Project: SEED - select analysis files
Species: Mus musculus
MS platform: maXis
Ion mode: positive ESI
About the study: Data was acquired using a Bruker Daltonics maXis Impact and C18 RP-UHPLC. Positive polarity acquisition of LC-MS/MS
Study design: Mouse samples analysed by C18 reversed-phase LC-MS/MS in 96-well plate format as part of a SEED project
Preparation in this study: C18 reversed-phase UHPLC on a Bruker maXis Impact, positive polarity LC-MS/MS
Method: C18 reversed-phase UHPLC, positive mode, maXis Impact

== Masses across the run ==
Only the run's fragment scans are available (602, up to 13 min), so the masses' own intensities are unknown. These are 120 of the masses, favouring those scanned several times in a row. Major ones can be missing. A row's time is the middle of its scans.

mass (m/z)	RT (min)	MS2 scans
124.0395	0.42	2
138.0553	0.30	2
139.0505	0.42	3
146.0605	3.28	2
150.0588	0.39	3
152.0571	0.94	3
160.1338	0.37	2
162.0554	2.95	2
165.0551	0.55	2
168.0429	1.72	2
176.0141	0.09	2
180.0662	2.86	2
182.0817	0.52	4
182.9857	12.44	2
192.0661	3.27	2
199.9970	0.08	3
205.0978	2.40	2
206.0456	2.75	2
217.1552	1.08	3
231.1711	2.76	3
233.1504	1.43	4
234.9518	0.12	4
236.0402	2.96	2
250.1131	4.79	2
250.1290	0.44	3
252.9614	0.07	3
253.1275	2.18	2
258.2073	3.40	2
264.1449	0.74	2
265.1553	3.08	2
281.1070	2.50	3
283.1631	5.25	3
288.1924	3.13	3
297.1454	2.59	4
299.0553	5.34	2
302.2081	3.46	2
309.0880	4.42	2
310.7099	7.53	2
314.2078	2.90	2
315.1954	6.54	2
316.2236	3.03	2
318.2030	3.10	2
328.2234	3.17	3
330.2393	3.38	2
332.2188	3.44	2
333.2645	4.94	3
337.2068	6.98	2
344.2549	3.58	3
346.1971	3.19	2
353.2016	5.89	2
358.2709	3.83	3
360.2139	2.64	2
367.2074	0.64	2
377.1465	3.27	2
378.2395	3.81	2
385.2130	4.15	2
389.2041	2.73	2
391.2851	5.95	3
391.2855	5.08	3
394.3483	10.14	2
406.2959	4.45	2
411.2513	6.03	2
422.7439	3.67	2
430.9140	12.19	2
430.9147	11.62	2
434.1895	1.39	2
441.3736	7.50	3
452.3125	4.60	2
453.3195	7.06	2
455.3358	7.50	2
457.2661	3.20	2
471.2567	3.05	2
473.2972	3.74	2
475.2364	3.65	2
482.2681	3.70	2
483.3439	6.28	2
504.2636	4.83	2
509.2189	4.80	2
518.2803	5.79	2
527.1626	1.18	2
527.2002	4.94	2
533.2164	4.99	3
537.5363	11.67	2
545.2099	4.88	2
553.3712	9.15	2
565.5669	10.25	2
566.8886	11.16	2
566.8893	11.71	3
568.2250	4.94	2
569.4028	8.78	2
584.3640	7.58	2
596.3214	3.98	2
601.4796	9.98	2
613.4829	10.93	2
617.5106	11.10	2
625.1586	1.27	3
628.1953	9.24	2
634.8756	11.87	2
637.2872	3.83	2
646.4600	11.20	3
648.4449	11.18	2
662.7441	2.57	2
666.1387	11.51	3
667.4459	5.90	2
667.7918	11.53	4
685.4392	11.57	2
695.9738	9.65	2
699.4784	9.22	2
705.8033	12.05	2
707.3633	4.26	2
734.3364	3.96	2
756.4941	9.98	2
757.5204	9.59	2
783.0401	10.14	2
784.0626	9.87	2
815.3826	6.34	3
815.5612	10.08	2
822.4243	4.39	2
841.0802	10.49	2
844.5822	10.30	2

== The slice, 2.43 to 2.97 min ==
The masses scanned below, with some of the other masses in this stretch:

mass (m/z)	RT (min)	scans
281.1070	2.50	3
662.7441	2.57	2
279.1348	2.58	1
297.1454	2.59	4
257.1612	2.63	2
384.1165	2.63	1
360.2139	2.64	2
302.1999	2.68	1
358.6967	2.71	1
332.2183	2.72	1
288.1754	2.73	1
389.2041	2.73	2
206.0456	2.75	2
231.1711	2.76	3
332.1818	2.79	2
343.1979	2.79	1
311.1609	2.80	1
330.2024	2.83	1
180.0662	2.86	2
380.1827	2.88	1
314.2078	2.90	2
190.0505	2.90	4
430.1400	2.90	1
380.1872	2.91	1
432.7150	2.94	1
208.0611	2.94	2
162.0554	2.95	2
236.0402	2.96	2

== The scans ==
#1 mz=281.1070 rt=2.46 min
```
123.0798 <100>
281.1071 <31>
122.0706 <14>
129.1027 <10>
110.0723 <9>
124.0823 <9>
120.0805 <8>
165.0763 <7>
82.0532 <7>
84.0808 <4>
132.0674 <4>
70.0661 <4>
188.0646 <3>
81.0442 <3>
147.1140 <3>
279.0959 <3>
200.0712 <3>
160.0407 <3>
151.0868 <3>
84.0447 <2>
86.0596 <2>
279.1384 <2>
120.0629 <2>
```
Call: [M+H]+ of C12H16N4O2S; best candidate, uncertain: Cc1ncc(Cn2c(C)c(CCO)sc2=O)c(N)n1. This scan alone may not settle the call. Estimated probability 0.59.
Structure candidates for C12H16N4O2S [M+H]+, most likely first: Cc1ncc(Cn2c(C)c(CCO)sc2=O)c(N)n1, p=0.59; not listed, p=0.41

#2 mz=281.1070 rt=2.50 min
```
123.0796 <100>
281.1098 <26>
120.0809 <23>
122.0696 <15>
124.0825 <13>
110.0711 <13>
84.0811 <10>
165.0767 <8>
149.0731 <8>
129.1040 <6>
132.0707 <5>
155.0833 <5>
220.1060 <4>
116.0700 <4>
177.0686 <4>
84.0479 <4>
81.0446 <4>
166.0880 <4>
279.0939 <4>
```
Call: [M+H]+ of C12H16N4O2S; best candidate, uncertain: Cc1ncc(Cn2c(C)c(CCO)sc2=O)c(N)n1. This scan alone may not settle the call. Estimated probability 0.60.
Structure candidates for C12H16N4O2S [M+H]+, most likely first: Cc1ncc(Cn2c(C)c(CCO)sc2=O)c(N)n1, p=0.60; not listed, p=0.40

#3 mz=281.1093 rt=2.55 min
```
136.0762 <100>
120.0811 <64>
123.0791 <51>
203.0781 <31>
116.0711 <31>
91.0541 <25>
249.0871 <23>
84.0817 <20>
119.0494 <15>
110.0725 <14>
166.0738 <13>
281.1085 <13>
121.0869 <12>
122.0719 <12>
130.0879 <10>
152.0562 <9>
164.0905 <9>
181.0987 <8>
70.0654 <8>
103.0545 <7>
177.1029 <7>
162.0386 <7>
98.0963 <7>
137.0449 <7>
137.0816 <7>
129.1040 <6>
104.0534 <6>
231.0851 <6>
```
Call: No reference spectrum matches. No formula scored well. Small ions: 122.0719 C6H8N3+, 120.0811 C8H10N+, 91.0541 C7H7+, 84.0817 C5H10N+, 70.0654 C4H8N+. Often a marker: 120.0811 (phenylalanine immonium), 91.0541 (benzyl or tropylium), 84.0817 (lysine or pipecolate immonium); isomers are possible.

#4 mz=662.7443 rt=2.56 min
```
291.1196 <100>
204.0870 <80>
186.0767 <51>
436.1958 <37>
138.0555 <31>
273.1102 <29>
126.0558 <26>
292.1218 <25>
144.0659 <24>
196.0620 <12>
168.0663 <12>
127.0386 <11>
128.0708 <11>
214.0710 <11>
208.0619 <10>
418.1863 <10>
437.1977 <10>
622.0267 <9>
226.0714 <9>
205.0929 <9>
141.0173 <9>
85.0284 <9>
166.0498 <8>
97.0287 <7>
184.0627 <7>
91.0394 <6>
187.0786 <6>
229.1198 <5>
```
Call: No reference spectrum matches. No formula scored well. Small ions: 168.0663 C8H10NO3+, 144.0659 C6H10NO3+, 138.0555 C7H8NO2+, 128.0708 C6H10NO2+, 126.0558 C6H8NO2+.

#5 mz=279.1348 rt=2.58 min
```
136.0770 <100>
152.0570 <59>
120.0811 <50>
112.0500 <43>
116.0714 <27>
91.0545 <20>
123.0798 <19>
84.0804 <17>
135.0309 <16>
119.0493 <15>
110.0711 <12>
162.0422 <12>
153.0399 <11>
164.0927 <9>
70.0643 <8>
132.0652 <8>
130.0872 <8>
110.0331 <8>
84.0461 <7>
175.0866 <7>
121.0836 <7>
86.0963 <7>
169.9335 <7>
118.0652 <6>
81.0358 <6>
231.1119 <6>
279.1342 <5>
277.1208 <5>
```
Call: Peaks explained: 136.0770 C8H10NO+, 120.0811 C8H10N+, 116.0714 C5H10NO2+. Ion C14H19N2O4+, likely [M+H]+ of C14H18N2O4; structure open. Estimated probability 0.95. Likely class: Carboxylic acids and derivatives.

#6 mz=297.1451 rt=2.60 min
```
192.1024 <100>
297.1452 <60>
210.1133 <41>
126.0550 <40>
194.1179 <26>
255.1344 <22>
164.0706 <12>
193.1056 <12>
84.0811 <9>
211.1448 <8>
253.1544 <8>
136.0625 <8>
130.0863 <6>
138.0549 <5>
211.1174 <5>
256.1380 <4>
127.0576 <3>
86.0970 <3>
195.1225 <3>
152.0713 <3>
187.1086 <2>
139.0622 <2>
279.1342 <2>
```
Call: Assigned product ions: 210.1133 C11H16NO3+, 194.1179 C11H16NO2+, 192.1024 C11H14NO2+, 126.0550 C6H8NO2+. Ion C14H21N2O5+, likely [M+H]+ of C14H20N2O5; structure open. Estimated probability 0.97. Likely class: Carboxylic acids and derivatives.
Structure candidates for C14H20N2O5 [M+H]+, most likely first: CC(=O)NC(CCCCn1cc(O)c(=O)cc1C)C(=O)O (in silico), p=0.13; CC(=O)NC(CCCCn1ccc(=O)c(O)c1C)C(=O)O (in silico), p=0.04; CC(=O)NC(CCCCn1c(C)cc(O)cc1=O)C(=O)O (in silico), p=0.03; not listed, p=0.80

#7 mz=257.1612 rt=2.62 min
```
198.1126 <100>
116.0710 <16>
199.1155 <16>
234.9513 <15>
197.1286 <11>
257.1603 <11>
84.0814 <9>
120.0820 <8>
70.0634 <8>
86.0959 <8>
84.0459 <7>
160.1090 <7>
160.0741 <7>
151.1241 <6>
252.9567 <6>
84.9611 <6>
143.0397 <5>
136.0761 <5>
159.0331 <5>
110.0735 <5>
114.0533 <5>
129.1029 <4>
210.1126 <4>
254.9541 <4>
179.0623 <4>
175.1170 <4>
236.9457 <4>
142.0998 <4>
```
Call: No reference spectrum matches. Ranked ion formulas (unconfirmed): C11H21N4O3+, score 0.12. Small ions: 136.0761 C8H10NO+, 116.0710 C5H10NO2+, 84.0814 C5H10N+.

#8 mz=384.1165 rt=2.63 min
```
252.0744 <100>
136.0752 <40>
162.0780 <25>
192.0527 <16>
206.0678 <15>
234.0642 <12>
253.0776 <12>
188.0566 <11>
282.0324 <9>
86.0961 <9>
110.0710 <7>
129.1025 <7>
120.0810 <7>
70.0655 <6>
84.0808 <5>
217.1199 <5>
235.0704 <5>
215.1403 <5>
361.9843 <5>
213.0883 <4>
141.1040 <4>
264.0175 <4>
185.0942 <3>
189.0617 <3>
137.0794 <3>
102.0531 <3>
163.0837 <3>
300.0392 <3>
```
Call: Assigned product ions: 252.0744 C9H10N5O4+, 162.0780 C7H8N5+, 136.0752 C8H10NO+. Likely S-N6-succinyladenosine, O=C(O)CC(Nc1ncnc2c1ncn2C1OC(CO)C(O)C1O)C(=O)O (C14H17N5O8, [M+H]+). Estimated probability 0.89. Likely class: Purine nucleosides.
Structure candidates for C14H17N5O8 [M+H]+, most likely first: S-N6-succinyladenosine, O=C(O)CC(Nc1ncnc2c1ncn2C1OC(CO)C(O)C1O)C(=O)O, p=0.89; not listed, p=0.11

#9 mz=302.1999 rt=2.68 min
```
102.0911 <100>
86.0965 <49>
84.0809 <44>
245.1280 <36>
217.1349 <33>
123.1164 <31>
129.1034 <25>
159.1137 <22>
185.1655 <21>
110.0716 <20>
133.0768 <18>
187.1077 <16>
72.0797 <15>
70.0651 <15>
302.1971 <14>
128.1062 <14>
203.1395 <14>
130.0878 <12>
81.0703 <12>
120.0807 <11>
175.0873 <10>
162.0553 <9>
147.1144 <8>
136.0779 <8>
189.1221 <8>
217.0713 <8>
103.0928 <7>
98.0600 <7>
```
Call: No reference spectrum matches. No formula scored well. Small ions: 133.0768 C8H9N2+, 110.0716 C5H8N3+, 86.0965 C5H12N+, 84.0809 C5H10N+, 70.0651 C4H8N+. Often a marker: 110.0716 (histidine immonium), 86.0965 (leucine or isoleucine immonium), 84.0809 (lysine or pipecolate immonium); isomers are possible.

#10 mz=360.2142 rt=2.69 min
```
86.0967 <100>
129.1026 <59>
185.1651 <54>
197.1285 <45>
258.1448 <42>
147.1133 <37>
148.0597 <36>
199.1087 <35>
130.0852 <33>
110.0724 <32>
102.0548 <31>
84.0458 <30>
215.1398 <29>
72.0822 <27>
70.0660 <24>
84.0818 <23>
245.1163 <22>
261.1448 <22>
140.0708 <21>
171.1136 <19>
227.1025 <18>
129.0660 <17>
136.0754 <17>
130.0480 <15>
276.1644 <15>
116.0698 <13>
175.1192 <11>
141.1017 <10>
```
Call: Assigned product ions: 129.1026 C6H13N2O+, 86.0967 C5H12N+. Ion formula probably C16H30N3O6+. Estimated probability 0.56.
Structure candidates for C16H29N3O6 [M+H]+, most likely first: Leu-Val-Glu, CC(C)CC(N)C(=O)NC(C(=O)NC(CCC(=O)O)C(=O)O)C(C)C, p=0.08; Val-Leu-Glu, CC(C)CC(NC(=O)C(N)C(C)C)C(=O)NC(CCC(=O)O)C(=O)O, p=0.07; Ile-Val-Glu, CCC(C)C(N)C(=O)NC(C(=O)NC(CCC(=O)O)C(=O)O)C(C)C, p=0.06; Leu-Glu-Val, CC(C)CC(N)C(=O)NC(CCC(=O)O)C(=O)NC(C(=O)O)C(C)C, p=0.06; Val-Ile-Glu, CCC(C)C(NC(=O)C(N)C(C)C)C(=O)NC(CCC(=O)O)C(=O)O, p=0.05; not listed, p=0.68

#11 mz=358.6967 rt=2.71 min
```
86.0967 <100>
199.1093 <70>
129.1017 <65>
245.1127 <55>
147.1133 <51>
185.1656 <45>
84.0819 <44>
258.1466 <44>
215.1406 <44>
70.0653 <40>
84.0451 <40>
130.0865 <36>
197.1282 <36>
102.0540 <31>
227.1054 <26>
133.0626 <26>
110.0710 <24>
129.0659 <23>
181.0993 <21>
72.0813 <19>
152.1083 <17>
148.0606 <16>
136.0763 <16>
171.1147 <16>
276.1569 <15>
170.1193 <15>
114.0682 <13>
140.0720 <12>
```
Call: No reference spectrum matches. No formula scored well. Small ions: 147.1133 C6H15N2O2+, 130.0865 C6H12NO2+, 86.0967 C5H12N+, 84.0451 C4H6NO+, 70.0653 C4H8N+. Often a marker: 86.0967 (leucine or isoleucine immonium), 84.0451 (glutamate or glutamine fragment), 70.0653 (proline immonium); isomers are possible.

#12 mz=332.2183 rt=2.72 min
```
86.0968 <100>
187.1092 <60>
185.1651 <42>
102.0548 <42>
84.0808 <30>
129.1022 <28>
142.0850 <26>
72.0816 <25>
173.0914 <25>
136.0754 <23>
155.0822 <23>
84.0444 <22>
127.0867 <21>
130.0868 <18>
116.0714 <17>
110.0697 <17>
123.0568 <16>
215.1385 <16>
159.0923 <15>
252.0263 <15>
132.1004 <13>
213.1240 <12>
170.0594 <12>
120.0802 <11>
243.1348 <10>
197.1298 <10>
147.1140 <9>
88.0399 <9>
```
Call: Ion C15H30N3O5+, likely [M+H]+ of C15H29N3O5; structure open. This scan alone may not settle the call. Estimated probability 0.88.

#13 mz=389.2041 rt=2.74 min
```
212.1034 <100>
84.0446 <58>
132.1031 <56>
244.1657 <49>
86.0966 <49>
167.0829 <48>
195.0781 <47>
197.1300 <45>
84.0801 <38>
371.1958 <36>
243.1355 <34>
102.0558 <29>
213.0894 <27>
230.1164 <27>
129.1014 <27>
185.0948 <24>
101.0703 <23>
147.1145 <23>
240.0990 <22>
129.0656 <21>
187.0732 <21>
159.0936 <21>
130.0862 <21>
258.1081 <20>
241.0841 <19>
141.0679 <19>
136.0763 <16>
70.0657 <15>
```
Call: Peaks explained: 244.1657 C11H22N3O3+, 212.1034 C9H14N3O3+, 132.1031 C6H14NO2+, 84.0446 C4H6NO+. Ion C16H29N4O7+, likely [M+H]+ of C16H28N4O7; structure open. Estimated probability 0.93.

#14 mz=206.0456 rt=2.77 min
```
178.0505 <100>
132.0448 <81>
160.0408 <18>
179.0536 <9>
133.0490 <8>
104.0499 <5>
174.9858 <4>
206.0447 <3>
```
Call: [M+H]+, C10H7NO4, O=C(O)c1cc(O)c2cccc(O)c2n1, xanthurenic acid [level 2]. (Organoheterocyclic compounds / Quinolines and derivatives)

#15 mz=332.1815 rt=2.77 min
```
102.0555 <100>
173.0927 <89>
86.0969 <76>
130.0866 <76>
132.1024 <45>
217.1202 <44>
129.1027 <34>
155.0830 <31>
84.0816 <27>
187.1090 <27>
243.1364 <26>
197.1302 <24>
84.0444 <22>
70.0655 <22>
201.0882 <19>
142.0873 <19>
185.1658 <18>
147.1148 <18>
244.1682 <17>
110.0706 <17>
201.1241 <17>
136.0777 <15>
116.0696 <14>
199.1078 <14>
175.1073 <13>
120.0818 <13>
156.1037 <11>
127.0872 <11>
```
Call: Assigned ions: 173.0927 C7H13N2O3+, 130.0866 C6H12NO2+, 102.0555 C4H8NO2+, 86.0969 C5H12N+. Ion C14H26N3O6+, likely [M+H]+ of C14H25N3O6; structure open. Estimated probability 0.96.
Structure candidates for C14H25N3O6 [M+H]+, most likely first: Glu-Ala-Ile, CCC(C)C(NC(=O)C(C)NC(=O)C(N)CCC(=O)O)C(=O)O, p=0.08; Glu-Ala-Leu, CC(C)CC(NC(=O)C(C)NC(=O)C(N)CCC(=O)O)C(=O)O, p=0.03; not listed, p=0.89

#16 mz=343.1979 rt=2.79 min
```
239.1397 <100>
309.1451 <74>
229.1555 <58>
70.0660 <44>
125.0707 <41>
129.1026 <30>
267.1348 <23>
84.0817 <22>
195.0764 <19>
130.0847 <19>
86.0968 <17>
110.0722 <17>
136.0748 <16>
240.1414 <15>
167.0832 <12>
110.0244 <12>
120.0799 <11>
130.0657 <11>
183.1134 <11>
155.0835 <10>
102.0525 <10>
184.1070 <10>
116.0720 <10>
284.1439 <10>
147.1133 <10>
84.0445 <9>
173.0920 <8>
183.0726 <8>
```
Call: Ion C15H27N4O5+, likely [M+H]+ of C15H26N4O5; structure open. Estimated probability 0.87.

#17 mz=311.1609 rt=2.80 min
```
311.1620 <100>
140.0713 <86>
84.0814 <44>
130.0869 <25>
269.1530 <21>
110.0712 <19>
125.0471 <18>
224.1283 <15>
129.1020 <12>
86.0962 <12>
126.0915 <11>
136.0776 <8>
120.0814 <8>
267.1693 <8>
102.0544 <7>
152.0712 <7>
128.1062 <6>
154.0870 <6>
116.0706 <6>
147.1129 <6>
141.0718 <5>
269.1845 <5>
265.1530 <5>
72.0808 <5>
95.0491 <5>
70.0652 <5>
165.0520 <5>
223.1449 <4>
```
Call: Peaks explained: 140.0713 C7H10NO2+, 84.0814 C5H10N+. Ion C15H23N2O5+, likely [M+H]+ of C15H22N2O5; structure open. Estimated probability 0.90. Likely class: Carboxylic acids and derivatives.
Structure candidates for C15H22N2O5 [M+H]+, most likely first: COc1cn(CCCCC(NC(C)=O)C(=O)O)c(C)cc1=O (in silico), p=0.07; CCc1c(O)c(=O)ccn1CCCCC(NC(C)=O)C(=O)O (in silico), p=0.03; not listed, p=0.90

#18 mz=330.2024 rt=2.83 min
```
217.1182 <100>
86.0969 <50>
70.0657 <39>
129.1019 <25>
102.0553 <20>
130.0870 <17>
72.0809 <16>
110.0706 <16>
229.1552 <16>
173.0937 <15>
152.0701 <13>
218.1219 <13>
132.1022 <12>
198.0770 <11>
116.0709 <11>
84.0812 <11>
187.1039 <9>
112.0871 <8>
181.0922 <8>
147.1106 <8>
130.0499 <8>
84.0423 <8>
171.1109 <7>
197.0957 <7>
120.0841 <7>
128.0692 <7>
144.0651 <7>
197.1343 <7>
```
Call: Ion C15H28N3O5+, likely [M+H]+ of C15H27N3O5; structure open. Estimated probability 0.83. Likely class: Carboxylic acids and derivatives. This scan alone may not settle the call.

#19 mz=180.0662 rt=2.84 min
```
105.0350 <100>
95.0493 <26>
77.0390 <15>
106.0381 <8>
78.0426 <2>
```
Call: Composition C9H10NO3+; not identified further. This scan alone may not settle the call.

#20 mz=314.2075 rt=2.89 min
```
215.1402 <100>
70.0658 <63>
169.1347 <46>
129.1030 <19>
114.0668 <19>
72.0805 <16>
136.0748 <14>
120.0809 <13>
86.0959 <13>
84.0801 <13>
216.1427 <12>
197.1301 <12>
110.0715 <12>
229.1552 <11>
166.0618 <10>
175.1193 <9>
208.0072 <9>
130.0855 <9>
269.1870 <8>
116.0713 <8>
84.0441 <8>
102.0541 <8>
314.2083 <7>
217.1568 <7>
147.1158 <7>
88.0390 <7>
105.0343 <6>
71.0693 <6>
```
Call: Fragments: 215.1402 C10H19N2O3+, 169.1347 C9H17N2O+, 129.1030 C6H13N2O+, 114.0668 C4H8N3O+, 72.0805 C4H10N+, 70.0658 C4H8N+. Ion C15H28N3O4+, likely [M+H]+ of C15H27N3O4; structure open. Estimated probability 0.93.
Structure candidates for C15H27N3O4 [M+H]+, most likely first: Val-Pro-Val, CC(C)C(N)C(=O)N1CCCC1C(=O)NC(C(=O)O)C(C)C, p=0.21; Pro-Val-Val, CC(C)C(NC(=O)C(NC(=O)C1CCCN1)C(C)C)C(=O)O, p=0.06; not listed, p=0.73

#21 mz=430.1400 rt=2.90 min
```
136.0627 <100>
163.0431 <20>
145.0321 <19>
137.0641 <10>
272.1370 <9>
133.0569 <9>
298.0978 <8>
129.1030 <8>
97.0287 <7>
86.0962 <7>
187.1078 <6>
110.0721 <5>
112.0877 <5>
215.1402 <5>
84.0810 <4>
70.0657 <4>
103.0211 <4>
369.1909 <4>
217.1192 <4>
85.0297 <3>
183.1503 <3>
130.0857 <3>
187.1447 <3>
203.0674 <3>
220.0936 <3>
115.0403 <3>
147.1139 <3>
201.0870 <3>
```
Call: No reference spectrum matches. Ranked ion formulas (unconfirmed): C16H24N5O7S+, score 0.10. Small ions: 129.1030 C6H13N2O+, 97.0287 C5H5O2+, 86.0962 C5H12N+.

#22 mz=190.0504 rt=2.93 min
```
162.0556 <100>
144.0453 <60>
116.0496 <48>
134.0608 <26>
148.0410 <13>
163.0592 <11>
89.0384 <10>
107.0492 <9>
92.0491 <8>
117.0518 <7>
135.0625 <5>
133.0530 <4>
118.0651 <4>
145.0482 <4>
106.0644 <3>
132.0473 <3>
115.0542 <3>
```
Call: Peaks explained: 162.0556 C9H8NO2+, 144.0453 C9H6NO+, 116.0496 C8H6N+. Composition C10H8NO3+; not identified further. Estimated probability 1.00. Likely class: Quinolines and derivatives.

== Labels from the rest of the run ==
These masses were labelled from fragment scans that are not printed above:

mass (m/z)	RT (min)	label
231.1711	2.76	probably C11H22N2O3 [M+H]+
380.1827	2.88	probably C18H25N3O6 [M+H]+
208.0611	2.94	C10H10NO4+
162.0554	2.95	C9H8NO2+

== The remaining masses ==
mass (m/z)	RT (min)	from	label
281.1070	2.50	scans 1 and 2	tentatively Cc1ncc(Cn2c(C)c(CCO)sc2=O)c(N)n1, C12H16N4O2S [M+H]+
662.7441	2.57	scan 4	unknown
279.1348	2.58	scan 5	probably C14H18N2O4 [M+H]+
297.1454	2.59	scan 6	probably C14H20N2O5 [M+H]+
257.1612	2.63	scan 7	unknown
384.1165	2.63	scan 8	likely S-N6-succinyladenosine, C14H17N5O8 [M+H]+
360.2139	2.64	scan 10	tentatively C16H30N3O6+
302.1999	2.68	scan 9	unknown
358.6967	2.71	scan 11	unknown
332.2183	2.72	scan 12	probably C15H29N3O5 [M+H]+
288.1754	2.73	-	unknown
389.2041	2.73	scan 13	probably C16H28N4O7 [M+H]+
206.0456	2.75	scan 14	putatively xanthurenic acid, C10H7NO4 [M+H]+
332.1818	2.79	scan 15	probably C14H25N3O6 [M+H]+
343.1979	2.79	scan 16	probably C15H26N4O5 [M+H]+
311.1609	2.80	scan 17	probably C15H22N2O5 [M+H]+
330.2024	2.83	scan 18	probably C15H27N3O5 [M+H]+
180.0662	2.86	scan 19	probably C9H10NO3+
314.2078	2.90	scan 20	probably C15H27N3O4 [M+H]+
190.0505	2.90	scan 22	C10H8NO3+
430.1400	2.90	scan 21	unknown
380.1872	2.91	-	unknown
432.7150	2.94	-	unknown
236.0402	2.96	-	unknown